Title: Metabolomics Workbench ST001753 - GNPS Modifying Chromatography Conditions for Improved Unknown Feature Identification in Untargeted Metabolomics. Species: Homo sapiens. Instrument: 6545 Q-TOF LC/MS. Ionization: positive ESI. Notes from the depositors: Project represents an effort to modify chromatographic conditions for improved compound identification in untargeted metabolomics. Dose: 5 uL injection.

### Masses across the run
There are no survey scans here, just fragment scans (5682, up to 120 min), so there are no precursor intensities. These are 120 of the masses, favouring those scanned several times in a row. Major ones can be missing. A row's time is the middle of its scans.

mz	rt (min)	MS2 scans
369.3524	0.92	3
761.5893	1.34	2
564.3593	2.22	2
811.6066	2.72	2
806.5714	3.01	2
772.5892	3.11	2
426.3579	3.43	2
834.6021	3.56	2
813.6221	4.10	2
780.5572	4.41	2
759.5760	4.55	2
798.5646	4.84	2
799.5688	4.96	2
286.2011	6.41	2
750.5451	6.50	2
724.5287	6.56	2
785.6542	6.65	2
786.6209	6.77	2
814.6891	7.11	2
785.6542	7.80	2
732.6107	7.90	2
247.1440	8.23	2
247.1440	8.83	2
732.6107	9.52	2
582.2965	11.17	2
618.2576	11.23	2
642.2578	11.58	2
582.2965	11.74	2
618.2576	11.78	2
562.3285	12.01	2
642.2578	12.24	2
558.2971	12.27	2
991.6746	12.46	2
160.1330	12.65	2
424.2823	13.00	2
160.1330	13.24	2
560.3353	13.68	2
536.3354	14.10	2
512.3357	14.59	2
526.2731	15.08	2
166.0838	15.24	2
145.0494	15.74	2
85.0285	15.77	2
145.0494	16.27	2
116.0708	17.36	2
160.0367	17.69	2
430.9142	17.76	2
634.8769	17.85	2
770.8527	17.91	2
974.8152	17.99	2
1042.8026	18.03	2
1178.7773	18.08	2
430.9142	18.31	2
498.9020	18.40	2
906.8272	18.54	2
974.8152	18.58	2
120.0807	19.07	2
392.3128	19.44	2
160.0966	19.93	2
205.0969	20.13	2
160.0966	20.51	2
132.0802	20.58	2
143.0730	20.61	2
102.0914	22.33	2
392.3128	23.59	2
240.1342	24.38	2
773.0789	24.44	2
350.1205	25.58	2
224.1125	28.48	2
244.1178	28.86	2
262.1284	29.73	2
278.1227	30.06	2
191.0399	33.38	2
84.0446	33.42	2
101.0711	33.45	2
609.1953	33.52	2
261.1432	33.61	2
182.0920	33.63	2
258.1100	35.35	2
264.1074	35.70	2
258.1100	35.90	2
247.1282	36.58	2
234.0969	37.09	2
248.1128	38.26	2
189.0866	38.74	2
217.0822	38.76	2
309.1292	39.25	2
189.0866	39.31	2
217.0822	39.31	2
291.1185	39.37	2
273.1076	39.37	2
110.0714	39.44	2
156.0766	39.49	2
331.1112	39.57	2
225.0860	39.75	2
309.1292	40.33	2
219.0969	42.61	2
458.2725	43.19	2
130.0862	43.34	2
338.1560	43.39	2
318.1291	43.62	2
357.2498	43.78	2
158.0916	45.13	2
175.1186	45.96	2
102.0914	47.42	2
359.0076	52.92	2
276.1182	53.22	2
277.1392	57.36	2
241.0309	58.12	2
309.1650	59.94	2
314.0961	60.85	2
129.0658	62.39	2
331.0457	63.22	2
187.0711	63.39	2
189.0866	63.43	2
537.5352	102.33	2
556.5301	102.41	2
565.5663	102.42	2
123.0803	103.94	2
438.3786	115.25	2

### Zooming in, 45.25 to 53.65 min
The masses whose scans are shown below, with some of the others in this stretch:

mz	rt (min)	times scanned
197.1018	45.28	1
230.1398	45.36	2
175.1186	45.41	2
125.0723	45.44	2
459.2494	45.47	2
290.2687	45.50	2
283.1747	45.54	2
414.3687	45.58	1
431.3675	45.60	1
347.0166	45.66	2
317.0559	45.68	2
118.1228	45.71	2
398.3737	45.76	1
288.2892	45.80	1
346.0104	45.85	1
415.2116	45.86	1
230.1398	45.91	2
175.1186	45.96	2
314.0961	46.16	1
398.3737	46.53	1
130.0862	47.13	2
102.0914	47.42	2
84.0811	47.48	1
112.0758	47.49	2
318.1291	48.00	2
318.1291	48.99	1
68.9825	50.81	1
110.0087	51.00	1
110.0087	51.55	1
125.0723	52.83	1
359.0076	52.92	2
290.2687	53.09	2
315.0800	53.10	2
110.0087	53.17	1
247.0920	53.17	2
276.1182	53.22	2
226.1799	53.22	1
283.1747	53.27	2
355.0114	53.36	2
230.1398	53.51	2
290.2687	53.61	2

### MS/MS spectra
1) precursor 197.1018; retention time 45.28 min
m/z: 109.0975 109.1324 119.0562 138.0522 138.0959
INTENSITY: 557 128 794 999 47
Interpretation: Ion formula probably C6H14N4NaO2+.
Candidates for C6H14N4O2 [M+Na]+, with the chance of each: Arginine, NC(N)=NCCCC(N)C(=O)O, p=0.27 | something else, p=0.73
Peak formulas, by exact mass: 138.0522 C5H9NNaO2+

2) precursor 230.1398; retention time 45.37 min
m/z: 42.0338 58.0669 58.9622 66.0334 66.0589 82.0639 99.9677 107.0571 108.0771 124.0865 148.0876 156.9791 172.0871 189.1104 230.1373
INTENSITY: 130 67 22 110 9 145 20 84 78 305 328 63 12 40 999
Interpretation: Low-mass fragments fit 66.0334 C4H4N+, 42.0338 C2H4N+.

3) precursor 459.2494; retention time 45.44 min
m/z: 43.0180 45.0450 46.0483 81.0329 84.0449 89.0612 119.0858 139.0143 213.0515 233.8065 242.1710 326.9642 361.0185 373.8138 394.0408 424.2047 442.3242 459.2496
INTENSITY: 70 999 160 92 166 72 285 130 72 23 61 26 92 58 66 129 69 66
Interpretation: Low-mass fragments fit 119.0858 C9H11+, 84.0449 C4H6NO+, 43.0180 C2H3O+. Possible markers: 84.0449 (glutamate or glutamine fragment). Tentative formulas, best first: C25H35N2O6+, score 0.16.

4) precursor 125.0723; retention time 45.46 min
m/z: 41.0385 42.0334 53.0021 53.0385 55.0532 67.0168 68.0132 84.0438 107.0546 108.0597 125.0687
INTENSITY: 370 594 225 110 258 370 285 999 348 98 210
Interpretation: Low-mass fragments fit 68.0132 C3H2NO+, 53.0385 C4H5+, 42.0334 C2H4N+, 41.0385 C3H5+.

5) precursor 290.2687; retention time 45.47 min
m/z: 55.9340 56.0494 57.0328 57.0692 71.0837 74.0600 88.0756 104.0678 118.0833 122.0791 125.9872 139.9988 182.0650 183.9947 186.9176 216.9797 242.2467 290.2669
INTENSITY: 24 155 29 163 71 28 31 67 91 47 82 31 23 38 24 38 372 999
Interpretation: C16H36NO3+; most likely C16H35NO3 as [M+H]+. No structure assigned.
Peak formulas, by exact mass: 56.0494 C3H6N+ | 57.0328 C3H5O+ | 57.0692 C4H9+ | 74.0600 C3H8NO+ | 88.0756 C4H10NO+ | 242.2467 C15H32NO+ | 290.2669 C16H36NO3+ precursor

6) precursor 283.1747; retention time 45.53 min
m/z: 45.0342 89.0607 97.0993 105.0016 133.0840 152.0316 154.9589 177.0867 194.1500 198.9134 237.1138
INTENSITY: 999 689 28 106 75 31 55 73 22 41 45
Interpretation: [M+H]+ of C12H26O7, probably Hexaethylene glycol, OCCOCCOCCOCCOCCOCCO. A better scan would help confirm this.
Candidates for C12H26O7 [M+H]+, with the chance of each: Hexaethylene glycol, OCCOCCOCCOCCOCCOCCO, p=0.73 | something else, p=0.27
Peak formulas, by exact mass: 45.0342 C2H5O+

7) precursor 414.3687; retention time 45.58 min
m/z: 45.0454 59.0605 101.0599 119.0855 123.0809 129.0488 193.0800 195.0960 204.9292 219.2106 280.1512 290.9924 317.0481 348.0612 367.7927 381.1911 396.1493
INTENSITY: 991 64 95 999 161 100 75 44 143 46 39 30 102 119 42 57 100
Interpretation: Low-mass fragments fit 123.0809 C8H11O+, 119.0855 C9H11+, 59.0605 C2H7N2+. Tentative formulas, best first: C23H48N3O3+, score 0.30.

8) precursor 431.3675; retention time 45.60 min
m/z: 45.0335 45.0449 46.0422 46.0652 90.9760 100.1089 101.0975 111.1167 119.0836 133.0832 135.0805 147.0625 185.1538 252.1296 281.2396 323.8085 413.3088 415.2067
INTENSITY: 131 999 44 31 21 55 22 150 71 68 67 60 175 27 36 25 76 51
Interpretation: Low-mass fragments fit 111.1167 C8H15+, 45.0335 C2H5O+.

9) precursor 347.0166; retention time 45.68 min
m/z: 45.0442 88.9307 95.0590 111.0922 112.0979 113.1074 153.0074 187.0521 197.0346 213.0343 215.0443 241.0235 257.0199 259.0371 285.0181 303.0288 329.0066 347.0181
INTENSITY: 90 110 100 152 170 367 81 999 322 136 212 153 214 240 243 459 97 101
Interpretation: Low-mass fragments fit 113.1074 C6H13N2+, 111.0922 C6H11N2+.

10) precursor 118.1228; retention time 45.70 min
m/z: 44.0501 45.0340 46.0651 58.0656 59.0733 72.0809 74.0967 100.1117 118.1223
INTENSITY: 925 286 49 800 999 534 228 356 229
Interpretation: [M+H]+ of C6H15NO, probably N,N-Diethylethanolamine, CCN(CC)CCO. Likely class: Organonitrogen compounds.
Candidates for C6H15NO [M+H]+, with the chance of each: N,N-Diethylethanolamine, CCN(CC)CCO, p=0.80 | something else, p=0.20
Peak formulas, by exact mass: 44.0501 C2H6N+ | 45.0340 C2H5O+ | 46.0651 C2H8N+ | 58.0656 C3H8N+ | 72.0809 C4H10N+ | 74.0967 C4H12N+ | 100.1117 C6H14N+ | 118.1223 C6H16NO+ precursor

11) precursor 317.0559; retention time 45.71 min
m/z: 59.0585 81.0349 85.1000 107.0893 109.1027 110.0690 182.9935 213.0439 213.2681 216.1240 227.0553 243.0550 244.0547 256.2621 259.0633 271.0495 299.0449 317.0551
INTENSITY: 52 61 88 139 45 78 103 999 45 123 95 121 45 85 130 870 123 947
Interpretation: Losses from the precursor: H2O to 299.0449, CH2O2 to 271.0495, C2H2O3 to 243.0550. Low-mass fragments fit 85.1000 C6H13+. Tentative formulas, best first: C10H13N4O6S+, score 0.44.

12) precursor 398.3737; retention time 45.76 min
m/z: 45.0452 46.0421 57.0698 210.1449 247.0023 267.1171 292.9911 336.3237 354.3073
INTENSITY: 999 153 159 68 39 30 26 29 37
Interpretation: Low-mass fragments fit 57.0698 C4H9+. Tentative formulas, best first: C23H48N3O2+, score 0.44.

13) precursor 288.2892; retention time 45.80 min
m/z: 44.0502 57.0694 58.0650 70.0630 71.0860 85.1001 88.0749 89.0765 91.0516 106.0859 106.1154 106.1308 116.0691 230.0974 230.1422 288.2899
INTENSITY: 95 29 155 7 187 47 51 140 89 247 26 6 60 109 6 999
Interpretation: Ion formula probably C17H38NO2+.
Peak formulas, by exact mass: 44.0502 C2H6N+ | 57.0694 C4H9+ | 58.0650 C3H8N+ | 71.0860 C5H11+ | 85.1001 C6H13+ | 88.0749 C4H10NO+ | 106.0859 C4H12NO2+ | 288.2899 C17H38NO2+ precursor

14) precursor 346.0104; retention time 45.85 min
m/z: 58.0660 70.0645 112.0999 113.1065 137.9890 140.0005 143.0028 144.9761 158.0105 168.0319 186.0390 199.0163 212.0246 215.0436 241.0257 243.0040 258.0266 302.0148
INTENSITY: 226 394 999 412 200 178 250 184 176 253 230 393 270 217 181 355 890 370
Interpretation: Low-mass fragments fit 113.1065 C6H13N2+, 70.0645 C4H8N+, 58.0660 C3H8N+. Possible markers: 70.0645 (proline immonium).

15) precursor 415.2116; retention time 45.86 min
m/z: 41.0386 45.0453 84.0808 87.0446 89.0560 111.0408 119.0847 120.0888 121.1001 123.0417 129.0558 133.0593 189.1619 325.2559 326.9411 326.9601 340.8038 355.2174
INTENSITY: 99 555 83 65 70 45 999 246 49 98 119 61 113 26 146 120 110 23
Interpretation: Ion formula probably C24H31O6+. A better scan would help confirm this.

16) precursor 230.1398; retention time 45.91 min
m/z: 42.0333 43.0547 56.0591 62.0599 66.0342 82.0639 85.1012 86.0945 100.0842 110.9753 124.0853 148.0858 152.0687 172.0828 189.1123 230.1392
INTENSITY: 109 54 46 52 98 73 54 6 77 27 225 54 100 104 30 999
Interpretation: Ion formula C12H16N5+; adduct and structure open. A better scan would help confirm this.

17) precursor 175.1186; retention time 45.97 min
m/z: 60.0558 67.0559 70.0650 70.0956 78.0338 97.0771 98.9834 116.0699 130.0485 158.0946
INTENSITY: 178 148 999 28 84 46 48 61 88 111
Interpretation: [M+H]+ of C6H14N4O2, probably Arginine, NC(N)=NCCCC(N)C(=O)O.
Candidates for C6H14N4O2 [M+H]+, with the chance of each: Arginine, NC(N)=NCCCC(N)C(=O)O, p=0.70 | something else, p=0.30
Peak formulas, by exact mass: 70.0650 C4H8N+ | 78.0338 C5H4N+ | 116.0699 C5H10NO2+ (piece *CCCC(N)C(=O)O)

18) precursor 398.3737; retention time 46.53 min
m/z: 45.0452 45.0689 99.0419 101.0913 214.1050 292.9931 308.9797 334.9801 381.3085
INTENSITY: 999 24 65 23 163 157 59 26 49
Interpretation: Tentative formulas, best first: C23H48N3O2+, score 0.17.

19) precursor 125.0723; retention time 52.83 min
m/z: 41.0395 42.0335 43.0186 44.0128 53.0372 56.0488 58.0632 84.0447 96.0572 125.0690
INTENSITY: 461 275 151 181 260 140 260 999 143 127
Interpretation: Low-mass fragments fit 84.0447 C4H6NO+, 43.0186 C2H3O+, 42.0335 C2H4N+, 41.0395 C3H5+. Possible markers: 84.0447 (glutamate or glutamine fragment).

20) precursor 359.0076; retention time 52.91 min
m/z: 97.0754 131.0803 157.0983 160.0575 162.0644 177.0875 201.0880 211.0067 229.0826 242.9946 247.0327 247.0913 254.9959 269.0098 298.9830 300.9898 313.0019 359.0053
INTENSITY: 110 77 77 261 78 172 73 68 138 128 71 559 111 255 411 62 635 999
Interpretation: Losses from the precursor: CH2O2 to 313.0019. Low-mass fragments fit 131.0803 C5H11N2O2+, 97.0754 C5H9N2+.

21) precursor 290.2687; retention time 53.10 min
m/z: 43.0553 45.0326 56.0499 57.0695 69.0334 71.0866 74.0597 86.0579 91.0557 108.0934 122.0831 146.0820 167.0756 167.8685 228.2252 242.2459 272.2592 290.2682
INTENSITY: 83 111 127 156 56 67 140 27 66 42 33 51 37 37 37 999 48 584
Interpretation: [M+H]+ of C16H35NO3; a weak lead is N,N-bis(2-hydroxyethyl)dodecan-1-amine oxide, CCCCCCCCCCCC[N+]([O-])(CCO)CCO or something close to it. Likely class: Organonitrogen compounds.
Candidates for C16H35NO3 [M+H]+, with the chance of each: N,N-bis(2-hydroxyethyl)dodecan-1-amine oxide, CCCCCCCCCCCC[N+]([O-])(CCO)CCO, p=0.38 | something else, p=0.62
Peak formulas, by exact mass: 43.0553 C3H7+ | 45.0326 C2H5O+ | 56.0499 C3H6N+ | 57.0695 C4H9+ | 69.0334 C4H5O+ | 74.0597 C3H8NO+ | 242.2459 C15H32NO+ | 272.2592 C16H34NO2+ | 290.2682 C16H36NO3+ precursor

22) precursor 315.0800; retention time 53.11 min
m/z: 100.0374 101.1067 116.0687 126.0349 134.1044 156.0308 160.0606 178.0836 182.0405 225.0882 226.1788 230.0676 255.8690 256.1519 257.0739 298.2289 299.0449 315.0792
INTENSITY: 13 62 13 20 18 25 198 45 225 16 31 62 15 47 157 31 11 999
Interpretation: Ion formula C10H16N2NaO8+; adduct and structure open.
Peak formulas, by exact mass: 100.0374 C2H7NNaO2+ | 101.1067 C5H13N2+ | 160.0606 C6H10NO4+ | 178.0836 C8H13NNaO2+ | 257.0739 C8H14N2NaO6+ | 315.0792 C10H16N2NaO8+ precursor

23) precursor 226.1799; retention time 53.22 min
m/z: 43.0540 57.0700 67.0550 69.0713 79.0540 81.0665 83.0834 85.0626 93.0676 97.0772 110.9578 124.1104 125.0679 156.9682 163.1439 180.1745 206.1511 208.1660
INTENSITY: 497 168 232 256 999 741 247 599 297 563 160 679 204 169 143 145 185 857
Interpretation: Ion formula C13H24NO2+; adduct and structure open. Much of the strong signal is not assigned to this ion.

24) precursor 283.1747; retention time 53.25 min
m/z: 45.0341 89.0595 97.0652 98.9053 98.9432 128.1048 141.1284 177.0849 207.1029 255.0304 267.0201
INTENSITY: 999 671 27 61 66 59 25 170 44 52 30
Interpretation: [M+H]+ of C12H26O7, probably Hexaethylene glycol, OCCOCCOCCOCCOCCOCCO. A better scan would help confirm this.
Candidates for C12H26O7 [M+H]+, with the chance of each: Hexaethylene glycol, OCCOCCOCCOCCOCCOCCO, p=0.81 | something else, p=0.19
Peak formulas, by exact mass: 45.0341 C2H5O+ | 89.0595 C4H9O2+ (piece *CCOCCO)

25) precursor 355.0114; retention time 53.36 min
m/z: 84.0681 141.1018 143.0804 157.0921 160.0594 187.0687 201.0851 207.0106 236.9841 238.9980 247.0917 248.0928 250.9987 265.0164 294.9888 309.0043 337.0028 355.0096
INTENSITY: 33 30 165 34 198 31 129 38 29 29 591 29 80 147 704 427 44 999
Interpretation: Losses from the precursor: CH2O2 to 309.0043, C2H4O2 to 294.9888.

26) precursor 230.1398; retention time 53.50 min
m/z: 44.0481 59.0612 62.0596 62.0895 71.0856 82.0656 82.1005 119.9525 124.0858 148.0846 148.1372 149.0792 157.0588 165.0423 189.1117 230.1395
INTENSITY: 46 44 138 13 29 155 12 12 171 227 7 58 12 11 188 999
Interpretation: Ion formula C12H16N5+; adduct and structure open. Likely class: Diazines. A better scan would help confirm this.
Peak formulas, by exact mass: 59.0612 C2H7N2+ | 71.0856 C5H11+ | 82.0656 C5H8N+ | 124.0858 C6H10N3+ | 230.1395 C12H16N5+ precursor

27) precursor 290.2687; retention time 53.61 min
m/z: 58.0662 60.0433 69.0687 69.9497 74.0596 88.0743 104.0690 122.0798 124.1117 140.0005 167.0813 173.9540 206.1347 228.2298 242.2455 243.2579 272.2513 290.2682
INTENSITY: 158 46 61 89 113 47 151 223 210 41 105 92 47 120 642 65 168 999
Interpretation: Ion formula C16H36NO3+; adduct and structure open. A better scan would help confirm this.

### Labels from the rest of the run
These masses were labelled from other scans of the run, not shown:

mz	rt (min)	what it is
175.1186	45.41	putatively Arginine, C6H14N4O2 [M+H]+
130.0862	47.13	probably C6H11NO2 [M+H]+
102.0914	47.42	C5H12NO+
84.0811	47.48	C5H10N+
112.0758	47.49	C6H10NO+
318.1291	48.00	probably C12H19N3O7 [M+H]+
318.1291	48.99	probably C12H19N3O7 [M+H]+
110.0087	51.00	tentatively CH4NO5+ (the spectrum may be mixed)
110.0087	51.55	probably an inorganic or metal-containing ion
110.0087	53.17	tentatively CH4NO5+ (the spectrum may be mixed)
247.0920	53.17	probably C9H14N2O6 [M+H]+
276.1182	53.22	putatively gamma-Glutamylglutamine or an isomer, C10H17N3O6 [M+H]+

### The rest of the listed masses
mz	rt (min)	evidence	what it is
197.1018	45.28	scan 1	tentatively C6H14N4NaO2+
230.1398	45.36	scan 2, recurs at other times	unlabelled (perhaps background, or a peak's tail)
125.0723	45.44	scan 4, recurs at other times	unlabelled (perhaps background, or a peak's tail)
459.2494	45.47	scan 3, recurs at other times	unlabelled (perhaps background, or a peak's tail)
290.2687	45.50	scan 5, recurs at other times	probably C16H35NO3 [M+H]+ (perhaps background, or a peak's tail)
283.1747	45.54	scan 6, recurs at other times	likely Hexaethylene glycol, C12H26O7 [M+H]+, usually a lab contaminant (perhaps background, or a peak's tail)
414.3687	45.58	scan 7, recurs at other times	unlabelled (perhaps background, or a peak's tail)
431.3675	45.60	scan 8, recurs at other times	unlabelled (perhaps background, or a peak's tail)
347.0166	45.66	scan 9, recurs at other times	unlabelled (perhaps background, or a peak's tail)
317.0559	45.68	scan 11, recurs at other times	unlabelled (perhaps background, or a peak's tail)
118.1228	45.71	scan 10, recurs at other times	likely N,N-Diethylethanolamine, C6H15NO [M+H]+, usually a lab contaminant (perhaps background, or a peak's tail)
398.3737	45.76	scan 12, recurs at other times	unlabelled (perhaps background, or a peak's tail)
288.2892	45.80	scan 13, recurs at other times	tentatively C17H38NO2+ (perhaps background, or a peak's tail)
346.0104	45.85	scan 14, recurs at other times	unlabelled (perhaps background, or a peak's tail)
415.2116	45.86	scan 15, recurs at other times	tentatively C24H31O6+ (perhaps background, or a peak's tail)
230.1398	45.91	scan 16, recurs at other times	probably C12H16N5+ (perhaps background, or a peak's tail)
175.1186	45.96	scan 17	likely Arginine, C6H14N4O2 [M+H]+
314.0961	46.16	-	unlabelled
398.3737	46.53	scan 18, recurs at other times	unlabelled (perhaps background, or a peak's tail)
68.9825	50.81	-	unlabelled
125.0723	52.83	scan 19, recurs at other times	unlabelled (perhaps background, or a peak's tail)
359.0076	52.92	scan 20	unlabelled
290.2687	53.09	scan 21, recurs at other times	tentatively N,N-bis(2-hydroxyethyl)dodecan-1-amine oxide or an isomer, C16H35NO3 [M+H]+, usually a lab contaminant (perhaps background, or a peak's tail)
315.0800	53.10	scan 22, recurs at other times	C10H16N2NaO8+ (perhaps background, or a peak's tail)
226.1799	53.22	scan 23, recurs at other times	probably C13H24NO2+ (the spectrum may be mixed) (perhaps background, or a peak's tail)
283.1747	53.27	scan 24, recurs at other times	likely Hexaethylene glycol, C12H26O7 [M+H]+, usually a lab contaminant (perhaps background, or a peak's tail)
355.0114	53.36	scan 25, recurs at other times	unlabelled (perhaps background, or a peak's tail)
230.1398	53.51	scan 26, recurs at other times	probably C12H16N5+ (perhaps background, or a peak's tail)
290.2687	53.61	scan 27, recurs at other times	probably C16H36NO3+ (perhaps background, or a peak's tail)